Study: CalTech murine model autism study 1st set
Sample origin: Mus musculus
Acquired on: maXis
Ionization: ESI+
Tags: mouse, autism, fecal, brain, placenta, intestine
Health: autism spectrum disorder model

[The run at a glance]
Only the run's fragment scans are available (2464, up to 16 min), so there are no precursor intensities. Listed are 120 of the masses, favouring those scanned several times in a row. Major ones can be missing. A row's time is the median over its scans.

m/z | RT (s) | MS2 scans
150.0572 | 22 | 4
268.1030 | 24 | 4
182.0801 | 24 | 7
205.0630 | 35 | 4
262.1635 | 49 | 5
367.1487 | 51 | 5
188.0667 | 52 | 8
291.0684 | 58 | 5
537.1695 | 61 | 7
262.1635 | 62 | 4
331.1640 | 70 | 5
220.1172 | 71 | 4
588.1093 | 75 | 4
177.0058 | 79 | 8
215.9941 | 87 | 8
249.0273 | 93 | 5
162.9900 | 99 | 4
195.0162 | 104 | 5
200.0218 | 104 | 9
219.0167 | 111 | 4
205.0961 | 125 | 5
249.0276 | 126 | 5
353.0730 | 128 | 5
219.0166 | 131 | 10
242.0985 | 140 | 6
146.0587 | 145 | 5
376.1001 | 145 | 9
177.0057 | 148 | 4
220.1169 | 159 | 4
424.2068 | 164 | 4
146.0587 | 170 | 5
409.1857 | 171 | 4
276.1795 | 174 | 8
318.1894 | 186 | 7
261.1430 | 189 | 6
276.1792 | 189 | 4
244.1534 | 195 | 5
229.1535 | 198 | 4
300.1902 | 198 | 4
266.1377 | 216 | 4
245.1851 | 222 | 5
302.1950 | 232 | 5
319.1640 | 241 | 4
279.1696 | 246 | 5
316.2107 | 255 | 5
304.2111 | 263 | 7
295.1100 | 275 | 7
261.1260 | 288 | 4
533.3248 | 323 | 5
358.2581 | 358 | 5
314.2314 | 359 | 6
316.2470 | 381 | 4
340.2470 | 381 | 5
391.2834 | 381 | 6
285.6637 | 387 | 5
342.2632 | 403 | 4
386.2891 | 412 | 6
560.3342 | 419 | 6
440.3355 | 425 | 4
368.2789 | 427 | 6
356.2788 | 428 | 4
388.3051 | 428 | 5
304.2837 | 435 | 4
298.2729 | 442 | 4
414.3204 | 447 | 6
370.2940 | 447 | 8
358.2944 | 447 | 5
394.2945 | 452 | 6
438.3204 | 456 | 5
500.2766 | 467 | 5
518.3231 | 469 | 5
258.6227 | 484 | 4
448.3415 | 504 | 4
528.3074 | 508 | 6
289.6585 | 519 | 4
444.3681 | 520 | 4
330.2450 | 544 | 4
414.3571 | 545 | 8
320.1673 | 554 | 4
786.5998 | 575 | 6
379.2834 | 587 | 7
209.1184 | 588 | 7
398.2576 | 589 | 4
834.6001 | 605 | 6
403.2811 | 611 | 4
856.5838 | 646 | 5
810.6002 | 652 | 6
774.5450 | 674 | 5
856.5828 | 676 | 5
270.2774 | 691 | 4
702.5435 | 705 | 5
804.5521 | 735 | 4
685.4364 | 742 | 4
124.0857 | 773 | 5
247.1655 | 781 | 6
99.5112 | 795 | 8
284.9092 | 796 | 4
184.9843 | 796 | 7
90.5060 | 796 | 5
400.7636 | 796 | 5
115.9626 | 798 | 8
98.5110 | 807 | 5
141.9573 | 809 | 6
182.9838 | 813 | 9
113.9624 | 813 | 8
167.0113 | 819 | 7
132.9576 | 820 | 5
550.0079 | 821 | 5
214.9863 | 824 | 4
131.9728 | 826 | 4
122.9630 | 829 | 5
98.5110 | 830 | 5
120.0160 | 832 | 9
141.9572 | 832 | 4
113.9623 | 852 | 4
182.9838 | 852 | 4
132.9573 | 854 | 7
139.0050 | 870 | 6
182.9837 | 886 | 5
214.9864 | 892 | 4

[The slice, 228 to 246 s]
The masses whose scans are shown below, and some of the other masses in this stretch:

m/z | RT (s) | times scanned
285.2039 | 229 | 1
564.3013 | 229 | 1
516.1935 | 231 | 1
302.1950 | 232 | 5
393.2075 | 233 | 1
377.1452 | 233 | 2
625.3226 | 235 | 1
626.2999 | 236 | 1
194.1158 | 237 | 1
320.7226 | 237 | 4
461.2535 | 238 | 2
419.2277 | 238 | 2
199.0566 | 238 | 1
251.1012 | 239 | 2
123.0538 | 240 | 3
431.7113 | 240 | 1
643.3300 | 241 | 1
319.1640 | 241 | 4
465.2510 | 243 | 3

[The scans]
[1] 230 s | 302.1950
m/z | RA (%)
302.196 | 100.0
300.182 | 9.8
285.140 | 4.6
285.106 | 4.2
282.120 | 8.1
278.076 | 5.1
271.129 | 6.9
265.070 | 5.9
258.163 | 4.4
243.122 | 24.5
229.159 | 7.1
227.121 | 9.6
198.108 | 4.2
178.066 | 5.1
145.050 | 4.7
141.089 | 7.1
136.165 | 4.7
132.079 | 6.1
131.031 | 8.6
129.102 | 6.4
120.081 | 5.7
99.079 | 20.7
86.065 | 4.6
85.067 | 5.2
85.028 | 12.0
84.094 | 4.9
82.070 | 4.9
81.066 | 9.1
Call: Ion formula probably C15H28NO5+. This scan alone may not settle the call.

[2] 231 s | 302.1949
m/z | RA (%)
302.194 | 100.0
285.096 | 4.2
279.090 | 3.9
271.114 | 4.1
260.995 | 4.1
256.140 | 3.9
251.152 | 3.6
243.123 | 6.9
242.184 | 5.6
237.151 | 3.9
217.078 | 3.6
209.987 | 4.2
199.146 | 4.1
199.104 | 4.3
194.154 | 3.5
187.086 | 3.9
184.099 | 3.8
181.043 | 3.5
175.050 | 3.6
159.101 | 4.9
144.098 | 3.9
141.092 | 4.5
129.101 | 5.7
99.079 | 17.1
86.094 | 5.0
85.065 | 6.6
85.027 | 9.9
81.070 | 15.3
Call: Ion C15H28NO5+, likely [M+H]+ of C15H27NO5; structure open.

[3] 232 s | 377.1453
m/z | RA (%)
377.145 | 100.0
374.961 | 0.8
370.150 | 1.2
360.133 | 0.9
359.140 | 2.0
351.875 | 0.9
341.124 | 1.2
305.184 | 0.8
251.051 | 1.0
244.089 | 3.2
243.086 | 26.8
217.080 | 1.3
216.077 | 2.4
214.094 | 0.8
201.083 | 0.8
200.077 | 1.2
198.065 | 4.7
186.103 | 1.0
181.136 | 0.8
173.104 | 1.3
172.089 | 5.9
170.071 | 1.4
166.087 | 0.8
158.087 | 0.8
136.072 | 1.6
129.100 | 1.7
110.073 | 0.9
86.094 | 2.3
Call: Tentatively Riboflavin, Cc1cc2nc3c(=O)[nH]c(=O)nc-3n(CC(O)C(O)C(O)CO)c2cc1C (C17H20N4O6, [M+H]+). Confidence 0.68. Likely class: Pteridines and derivatives.
Structure candidates for C17H20N4O6 [M+H]+, most likely first: Riboflavin, Cc1cc2nc3c(=O)[nH]c(=O)nc-3n(CC(O)C(O)C(O)CO)c2cc1C, p=0.68; not listed, p=0.32
Annotated peaks: 198.065 C11H8N3O+ (loss of C6H13NO5); 217.080 C8H13N2O5+ (loss of C9H8N2O); 341.124 C17H17N4O4+ (loss of 2 H2O); 377.145 C17H21N4O6+ precursor

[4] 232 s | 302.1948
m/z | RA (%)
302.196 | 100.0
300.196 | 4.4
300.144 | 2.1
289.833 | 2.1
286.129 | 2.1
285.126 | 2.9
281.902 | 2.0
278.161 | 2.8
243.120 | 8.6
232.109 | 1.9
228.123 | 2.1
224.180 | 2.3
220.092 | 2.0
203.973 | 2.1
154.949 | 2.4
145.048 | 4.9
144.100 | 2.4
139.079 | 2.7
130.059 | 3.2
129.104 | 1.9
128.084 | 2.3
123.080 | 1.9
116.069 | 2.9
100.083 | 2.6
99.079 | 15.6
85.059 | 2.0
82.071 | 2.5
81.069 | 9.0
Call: Ion C15H28NO5+, likely [M+H]+ of C15H27NO5; structure open.

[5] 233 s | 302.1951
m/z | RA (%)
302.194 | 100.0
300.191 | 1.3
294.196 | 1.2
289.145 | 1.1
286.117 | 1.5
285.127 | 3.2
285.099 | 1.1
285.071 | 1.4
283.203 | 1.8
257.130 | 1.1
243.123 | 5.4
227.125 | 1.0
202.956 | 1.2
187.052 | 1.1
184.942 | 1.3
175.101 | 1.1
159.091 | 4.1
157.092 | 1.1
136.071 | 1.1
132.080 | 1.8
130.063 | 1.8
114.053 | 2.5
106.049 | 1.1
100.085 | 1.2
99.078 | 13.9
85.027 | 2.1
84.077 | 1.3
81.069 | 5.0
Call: Ion formula probably C15H28NO5+. This scan alone may not settle the call.

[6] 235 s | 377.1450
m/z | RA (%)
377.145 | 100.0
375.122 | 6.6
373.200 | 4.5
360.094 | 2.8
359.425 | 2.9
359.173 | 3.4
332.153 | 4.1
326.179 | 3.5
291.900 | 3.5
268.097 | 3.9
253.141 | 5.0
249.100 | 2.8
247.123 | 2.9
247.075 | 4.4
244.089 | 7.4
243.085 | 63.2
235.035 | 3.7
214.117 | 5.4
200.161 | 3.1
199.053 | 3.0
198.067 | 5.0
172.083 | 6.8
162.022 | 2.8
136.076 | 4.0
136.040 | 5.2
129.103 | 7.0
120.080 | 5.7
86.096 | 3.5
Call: Tentatively Riboflavin, Cc1cc2nc3c(=O)[nH]c(=O)nc-3n(CC(O)C(O)C(O)CO)c2cc1C (C17H20N4O6, [M+H]+). Confidence 0.56. Likely class: Pteridines and derivatives.
Structure candidates for C17H20N4O6 [M+H]+, most likely first: Riboflavin, Cc1cc2nc3c(=O)[nH]c(=O)nc-3n(CC(O)C(O)C(O)CO)c2cc1C, p=0.56; Cc1ccc2c(nc3c(=O)[nH]c(=O)nc-3n2CC(O)C(O)C(O)CO)c1C, p=0.06; not listed, p=0.38
Annotated peaks: 86.096 C5H12N+; 120.080 C8H10N+; 136.040 C7H6NO2+; 136.076 C8H10NO+; 214.117 C9H16N3O3+ (loss of C8H5NO3); 235.035 C10H7N2O5+ (loss of C7H14N2O); 249.100 C16H13N2O+; 253.141 C14H21O4+ (loss of C3N4O2); 268.097 C16H14NO3+ (loss of CH7N3O3); 377.145 C17H21N4O6+ precursor

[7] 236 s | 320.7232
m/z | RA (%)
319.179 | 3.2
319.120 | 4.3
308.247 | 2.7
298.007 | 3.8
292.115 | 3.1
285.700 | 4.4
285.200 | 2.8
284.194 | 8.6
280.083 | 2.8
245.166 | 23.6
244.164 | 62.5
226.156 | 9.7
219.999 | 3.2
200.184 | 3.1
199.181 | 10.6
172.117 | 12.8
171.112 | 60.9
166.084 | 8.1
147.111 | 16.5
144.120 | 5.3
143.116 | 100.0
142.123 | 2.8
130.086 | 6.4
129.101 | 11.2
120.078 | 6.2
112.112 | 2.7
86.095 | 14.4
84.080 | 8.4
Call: By mass alone: 86.095 C5H12N+, 84.080 C5H10N+.

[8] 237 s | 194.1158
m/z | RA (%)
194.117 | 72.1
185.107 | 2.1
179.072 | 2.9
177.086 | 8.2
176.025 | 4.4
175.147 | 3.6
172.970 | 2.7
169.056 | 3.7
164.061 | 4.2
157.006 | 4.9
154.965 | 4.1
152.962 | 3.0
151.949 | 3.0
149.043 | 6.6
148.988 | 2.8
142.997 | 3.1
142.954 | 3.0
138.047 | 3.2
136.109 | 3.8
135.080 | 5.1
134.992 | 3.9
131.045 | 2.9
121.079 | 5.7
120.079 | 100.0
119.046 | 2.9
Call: Ion C11H16NO2+, likely [M+H]+ of C11H15NO2; structure open. This scan alone may not settle the call. Confidence 0.79.
Annotated peaks: 120.079 C8H10N+ (loss of C3H6O2); 135.080 C9H11O+ (loss of C2H5NO); 194.117 C11H16NO2+ precursor

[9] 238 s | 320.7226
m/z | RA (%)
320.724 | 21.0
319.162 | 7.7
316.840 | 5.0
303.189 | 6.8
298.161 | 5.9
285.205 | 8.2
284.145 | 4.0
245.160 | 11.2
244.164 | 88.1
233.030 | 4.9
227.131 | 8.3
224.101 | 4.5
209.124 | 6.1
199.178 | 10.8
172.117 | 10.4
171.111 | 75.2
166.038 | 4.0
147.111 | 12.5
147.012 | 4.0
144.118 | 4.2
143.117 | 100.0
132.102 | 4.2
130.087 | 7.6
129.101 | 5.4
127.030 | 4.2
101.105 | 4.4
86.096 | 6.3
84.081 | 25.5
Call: By mass alone: 86.096 C5H12N+, 84.081 C5H10N+.

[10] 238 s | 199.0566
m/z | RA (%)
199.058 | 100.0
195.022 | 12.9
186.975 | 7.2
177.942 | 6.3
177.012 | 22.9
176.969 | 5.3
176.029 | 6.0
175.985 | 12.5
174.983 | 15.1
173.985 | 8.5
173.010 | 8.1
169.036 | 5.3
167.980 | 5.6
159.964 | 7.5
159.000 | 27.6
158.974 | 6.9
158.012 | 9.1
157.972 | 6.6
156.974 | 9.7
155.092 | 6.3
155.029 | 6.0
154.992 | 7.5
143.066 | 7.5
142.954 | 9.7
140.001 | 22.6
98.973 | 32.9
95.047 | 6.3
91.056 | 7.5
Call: Ion formula probably C7H12NaO5+. This ion alone may not settle the call. Some main peaks are unassigned, so the spectrum may be mixed.

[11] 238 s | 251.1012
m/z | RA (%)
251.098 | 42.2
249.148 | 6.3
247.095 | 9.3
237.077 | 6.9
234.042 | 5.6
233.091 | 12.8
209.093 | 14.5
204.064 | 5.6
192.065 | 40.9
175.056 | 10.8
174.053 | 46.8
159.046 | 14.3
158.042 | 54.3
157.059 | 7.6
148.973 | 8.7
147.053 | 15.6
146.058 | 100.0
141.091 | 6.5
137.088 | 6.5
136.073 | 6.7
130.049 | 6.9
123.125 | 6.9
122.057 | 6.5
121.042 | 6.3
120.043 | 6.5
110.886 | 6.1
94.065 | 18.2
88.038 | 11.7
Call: Likely 2-acetamido-4-(2-aminophenyl)-4-oxobutanoic acid, CC(=O)NC(CC(=O)c1ccccc1N)C(=O)O or a close isomer (C12H14N2O4, [M+H]+). Confidence 0.84. Likely class: Organooxygen compounds.
Structure candidates for C12H14N2O4 [M+H]+, most likely first: 2-acetamido-4-(2-aminophenyl)-4-oxobutanoic acid, CC(=O)NC(CC(=O)c1ccccc1N)C(=O)O, p=0.36; not listed, p=0.64
Annotated peaks: 88.038 C3H6NO2+ (loss of C9H9NO2); 94.065 C6H8N+ (loss of C6H7NO4); 120.043 C7H6NO+ (loss of C5H9NO3); 130.049 C5H8NO3+ (loss of C7H7NO); 141.091 C8H13O2+ (loss of C4H2N2O2); 146.058 C9H8NO+ (loss of C3H7NO3); 157.059 C6H9N2O3+ (loss of C6H6O); 174.053 C10H8NO2+ (loss of C2H7NO2); 192.065 C10H10NO3+ (loss of C2H5NO); 204.064 C11H10NO3+ (loss of CH5NO); 233.091 C12H13N2O3+ (loss of H2O); 251.098 C12H15N2O4+ precursor

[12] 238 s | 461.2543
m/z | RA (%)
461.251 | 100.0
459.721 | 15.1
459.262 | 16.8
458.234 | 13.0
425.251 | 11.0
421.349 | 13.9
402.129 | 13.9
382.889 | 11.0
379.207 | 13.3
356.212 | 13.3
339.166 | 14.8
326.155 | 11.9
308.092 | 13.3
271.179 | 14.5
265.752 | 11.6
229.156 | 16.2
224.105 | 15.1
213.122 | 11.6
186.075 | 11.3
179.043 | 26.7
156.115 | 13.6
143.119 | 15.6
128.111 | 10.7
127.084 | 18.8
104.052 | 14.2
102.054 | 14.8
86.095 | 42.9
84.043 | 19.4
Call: By mass alone: 102.054 C4H8NO2+, 86.095 C5H12N+.

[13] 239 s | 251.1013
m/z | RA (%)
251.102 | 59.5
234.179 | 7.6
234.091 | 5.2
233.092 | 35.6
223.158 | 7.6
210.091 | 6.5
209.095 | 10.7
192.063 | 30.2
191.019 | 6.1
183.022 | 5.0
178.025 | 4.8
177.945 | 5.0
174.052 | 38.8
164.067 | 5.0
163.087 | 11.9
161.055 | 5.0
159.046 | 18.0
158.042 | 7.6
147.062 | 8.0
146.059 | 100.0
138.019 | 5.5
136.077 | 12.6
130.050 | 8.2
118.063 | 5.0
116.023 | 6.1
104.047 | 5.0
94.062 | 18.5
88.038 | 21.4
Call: [M+H]+ of C12H14N2O4, probably 2-acetamido-4-(2-aminophenyl)-4-oxobutanoic acid, CC(=O)NC(CC(=O)c1ccccc1N)C(=O)O. Confidence 0.78.
Structure candidates for C12H14N2O4 [M+H]+, most likely first: 2-acetamido-4-(2-aminophenyl)-4-oxobutanoic acid, CC(=O)NC(CC(=O)c1ccccc1N)C(=O)O, p=0.78; 2-acetamido-4-anilino-4-oxobutanoic acid, CC(=O)NC(CC(=O)Nc1ccccc1)C(=O)O, p=0.04; not listed, p=0.18
Annotated peaks: 88.038 C3H6NO2+ (loss of C9H9NO2); 130.050 C5H8NO3+ from *CC(NC(C)=O)C(=O)O; 138.019 C6H4NO3+ (loss of C6H11NO); 146.059 C9H8NO+ (loss of C3H7NO3); 161.055 C5H9N2O4+ (loss of C7H6); 163.087 C9H11N2O+ (loss of C3H4O3); 192.063 C10H10NO3+ from *C(CC(=O)c1ccccc1N)C(=O)O; 233.092 C12H13N2O3+ (loss of H2O); 251.102 C12H15N2O4+ precursor

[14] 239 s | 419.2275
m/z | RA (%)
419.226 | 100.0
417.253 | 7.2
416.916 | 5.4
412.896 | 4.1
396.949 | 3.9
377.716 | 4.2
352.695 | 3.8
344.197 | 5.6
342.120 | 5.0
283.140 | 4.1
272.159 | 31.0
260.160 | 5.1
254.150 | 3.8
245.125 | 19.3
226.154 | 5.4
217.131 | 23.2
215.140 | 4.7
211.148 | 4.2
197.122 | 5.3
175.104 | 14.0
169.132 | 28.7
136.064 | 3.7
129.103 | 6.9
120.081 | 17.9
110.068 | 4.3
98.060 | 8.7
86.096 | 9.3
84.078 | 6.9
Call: Ion formula probably C21H31N4O5+. Confidence 0.58.
Annotated peaks: 86.096 C5H12N+; 98.060 C5H8NO+; 120.081 C8H10N+; 129.103 C6H13N2O+; 169.132 C9H17N2O+; 197.122 C5H17N4O4+; 211.148 C16H19+; 217.131 C13H17N2O+; 226.154 C11H20N3O2+ (loss of C10H11NO3); 260.160 C11H22N3O4+ (loss of C10H9NO); 272.159 C12H22N3O4+ (loss of C9H9NO); 344.197 C19H26N3O3+ (loss of C2H5NO2); 419.226 C21H31N4O5+ precursor

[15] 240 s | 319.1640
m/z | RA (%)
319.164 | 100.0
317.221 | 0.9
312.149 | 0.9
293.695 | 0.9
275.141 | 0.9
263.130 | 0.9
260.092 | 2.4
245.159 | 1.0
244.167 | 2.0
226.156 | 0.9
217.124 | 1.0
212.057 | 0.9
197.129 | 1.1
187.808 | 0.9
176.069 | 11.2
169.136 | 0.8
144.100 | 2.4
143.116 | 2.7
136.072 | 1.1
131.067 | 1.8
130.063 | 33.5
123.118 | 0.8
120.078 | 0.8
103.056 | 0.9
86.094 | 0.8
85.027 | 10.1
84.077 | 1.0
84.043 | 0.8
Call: Tentatively C[N+](C)(C)CC(CC(=O)[O-])OC(=O)Cc1c[nH]c2ccccc12 (C17H22N2O4, [M+H]+). Confidence 0.61. Likely class: Indoles and derivatives.
Structure candidates for C17H22N2O4 [M+H]+, most likely first: C[N+](C)(C)CC(CC(=O)[O-])OC(=O)Cc1c[nH]c2ccccc12, p=0.61; not listed, p=0.39
Annotated peaks: 85.027 C4H5O2+; 130.063 C9H8N+ (loss of C8H15NO4); 143.116 C7H15N2O+ (loss of C10H8O3); 176.069 C10H10NO2+ (loss of C7H13NO2); 244.167 C16H22NO+ (loss of CHNO3); 260.092 C14H14NO4+ (loss of C3H9N); 319.164 C17H23N2O4+ precursor

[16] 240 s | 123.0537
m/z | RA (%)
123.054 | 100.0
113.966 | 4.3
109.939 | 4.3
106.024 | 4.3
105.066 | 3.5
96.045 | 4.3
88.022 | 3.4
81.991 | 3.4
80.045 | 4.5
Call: Likely inorganic or metal-containing ion. This scan alone may not settle the call. Confidence 0.75.

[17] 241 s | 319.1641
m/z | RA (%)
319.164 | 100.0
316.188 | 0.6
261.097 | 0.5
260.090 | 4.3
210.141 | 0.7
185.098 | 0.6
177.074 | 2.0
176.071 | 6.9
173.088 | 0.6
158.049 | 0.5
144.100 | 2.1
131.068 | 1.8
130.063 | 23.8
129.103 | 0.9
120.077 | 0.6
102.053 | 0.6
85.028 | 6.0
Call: Tentatively C[N+](C)(C)CC(CC(=O)[O-])OC(=O)Cc1c[nH]c2ccccc12 (C17H22N2O4, [M+H]+). Confidence 0.63. Likely class: Indoles and derivatives.
Structure candidates for C17H22N2O4 [M+H]+, most likely first: C[N+](C)(C)CC(CC(=O)[O-])OC(=O)Cc1c[nH]c2ccccc12, p=0.63; not listed, p=0.37
Annotated peaks: 85.028 C4H5O2+; 130.063 C9H8N+ (loss of C8H15NO4); 144.100 C7H14NO2+ (loss of C10H9NO2); 260.090 C14H14NO4+ (loss of C3H9N); 319.164 C17H23N2O4+ precursor

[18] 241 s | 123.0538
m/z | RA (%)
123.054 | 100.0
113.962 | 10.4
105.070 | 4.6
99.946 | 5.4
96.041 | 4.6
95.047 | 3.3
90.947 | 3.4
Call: Likely inorganic or metal-containing ion. Confidence 0.80.

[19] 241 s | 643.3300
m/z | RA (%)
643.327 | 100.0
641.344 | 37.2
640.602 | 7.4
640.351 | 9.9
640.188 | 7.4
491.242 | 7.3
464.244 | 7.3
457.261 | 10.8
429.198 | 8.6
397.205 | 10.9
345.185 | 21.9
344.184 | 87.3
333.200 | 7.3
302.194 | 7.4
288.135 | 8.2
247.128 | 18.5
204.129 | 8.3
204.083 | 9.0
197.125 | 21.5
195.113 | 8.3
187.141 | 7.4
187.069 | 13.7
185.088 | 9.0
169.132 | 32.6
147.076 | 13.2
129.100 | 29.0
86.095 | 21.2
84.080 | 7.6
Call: By mass alone: 86.095 C5H12N+, 84.080 C5H10N+.

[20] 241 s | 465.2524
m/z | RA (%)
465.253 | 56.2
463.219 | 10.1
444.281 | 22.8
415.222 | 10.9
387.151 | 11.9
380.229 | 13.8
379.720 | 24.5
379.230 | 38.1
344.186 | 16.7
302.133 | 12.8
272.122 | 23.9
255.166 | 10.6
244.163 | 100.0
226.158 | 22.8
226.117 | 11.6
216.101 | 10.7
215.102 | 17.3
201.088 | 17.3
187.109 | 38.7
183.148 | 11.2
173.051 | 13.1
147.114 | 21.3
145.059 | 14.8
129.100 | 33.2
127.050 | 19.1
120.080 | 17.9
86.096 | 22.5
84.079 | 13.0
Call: By mass alone: 145.059 C5H9N2O3+, 120.080 C8H10N+, 86.096 C5H12N+.

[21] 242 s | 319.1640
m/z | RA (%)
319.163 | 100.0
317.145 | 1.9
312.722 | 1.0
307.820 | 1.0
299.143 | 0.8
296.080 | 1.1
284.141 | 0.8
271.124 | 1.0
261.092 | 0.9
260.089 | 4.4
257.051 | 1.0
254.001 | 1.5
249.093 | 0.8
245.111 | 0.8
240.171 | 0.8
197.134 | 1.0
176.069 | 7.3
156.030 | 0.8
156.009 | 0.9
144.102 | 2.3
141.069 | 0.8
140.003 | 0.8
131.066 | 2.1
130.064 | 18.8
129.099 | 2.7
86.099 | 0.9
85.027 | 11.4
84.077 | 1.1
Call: Tentatively C[N+](C)(C)CC(CC(=O)[O-])OC(=O)Cc1c[nH]c2ccccc12 (C17H22N2O4, [M+H]+). Confidence 0.60.
Structure candidates for C17H22N2O4 [M+H]+, most likely first: C[N+](C)(C)CC(CC(=O)[O-])OC(=O)Cc1c[nH]c2ccccc12, p=0.60; not listed, p=0.40
Annotated peaks: 85.027 C4H5O2+; 130.064 C9H8N+ (loss of C8H15NO4); 141.069 C11H9+ (loss of C6H14N2O4); 144.102 C7H14NO2+ (loss of C10H9NO2); 176.069 C10H10NO2+ (loss of C7H13NO2); 260.089 C14H14NO4+ (loss of C3H9N); 319.163 C17H23N2O4+ precursor

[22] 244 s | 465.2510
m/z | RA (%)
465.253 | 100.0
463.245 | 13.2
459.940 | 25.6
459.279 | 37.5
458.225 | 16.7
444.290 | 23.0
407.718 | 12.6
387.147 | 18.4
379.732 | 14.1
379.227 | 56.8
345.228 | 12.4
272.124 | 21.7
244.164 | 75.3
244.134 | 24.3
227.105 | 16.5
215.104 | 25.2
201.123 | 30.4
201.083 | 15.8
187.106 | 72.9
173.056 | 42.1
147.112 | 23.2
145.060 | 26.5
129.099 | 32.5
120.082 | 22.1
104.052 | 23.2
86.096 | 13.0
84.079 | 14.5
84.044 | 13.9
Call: By mass alone: 86.096 C5H12N+, 84.044 C4H6NO+.

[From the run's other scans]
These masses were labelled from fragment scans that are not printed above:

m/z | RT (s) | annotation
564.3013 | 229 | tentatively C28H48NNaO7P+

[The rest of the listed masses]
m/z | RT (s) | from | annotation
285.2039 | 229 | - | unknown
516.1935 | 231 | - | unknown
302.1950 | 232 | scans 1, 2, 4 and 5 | probably C15H27NO5 [M+H]+
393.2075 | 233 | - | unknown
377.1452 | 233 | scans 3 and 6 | tentatively Riboflavin, C17H20N4O6 [M+H]+
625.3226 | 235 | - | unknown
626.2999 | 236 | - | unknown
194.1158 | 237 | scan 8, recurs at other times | probably C11H15NO2 [M+H]+ (perhaps background, or a peak's tail)
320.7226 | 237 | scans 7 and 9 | unknown
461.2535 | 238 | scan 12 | unknown
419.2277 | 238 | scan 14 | tentatively C21H31N4O5+
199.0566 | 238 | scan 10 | tentatively C7H12NaO5+ (the spectrum may be mixed)
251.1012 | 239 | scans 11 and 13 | likely 2-acetamido-4-(2-aminophenyl)-4-oxobutanoic acid or an isomer, C12H14N2O4 [M+H]+
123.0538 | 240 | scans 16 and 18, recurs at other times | probably an inorganic or metal-containing ion (perhaps background, or a peak's tail)
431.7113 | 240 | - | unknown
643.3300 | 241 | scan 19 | unknown
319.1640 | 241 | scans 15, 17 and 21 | tentatively C[N+](C)(C)CC(CC(=O)[O-])OC(=O)Cc1c[nH]c2ccccc12, C17H22N2O4 [M+H]+
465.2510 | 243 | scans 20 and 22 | unknown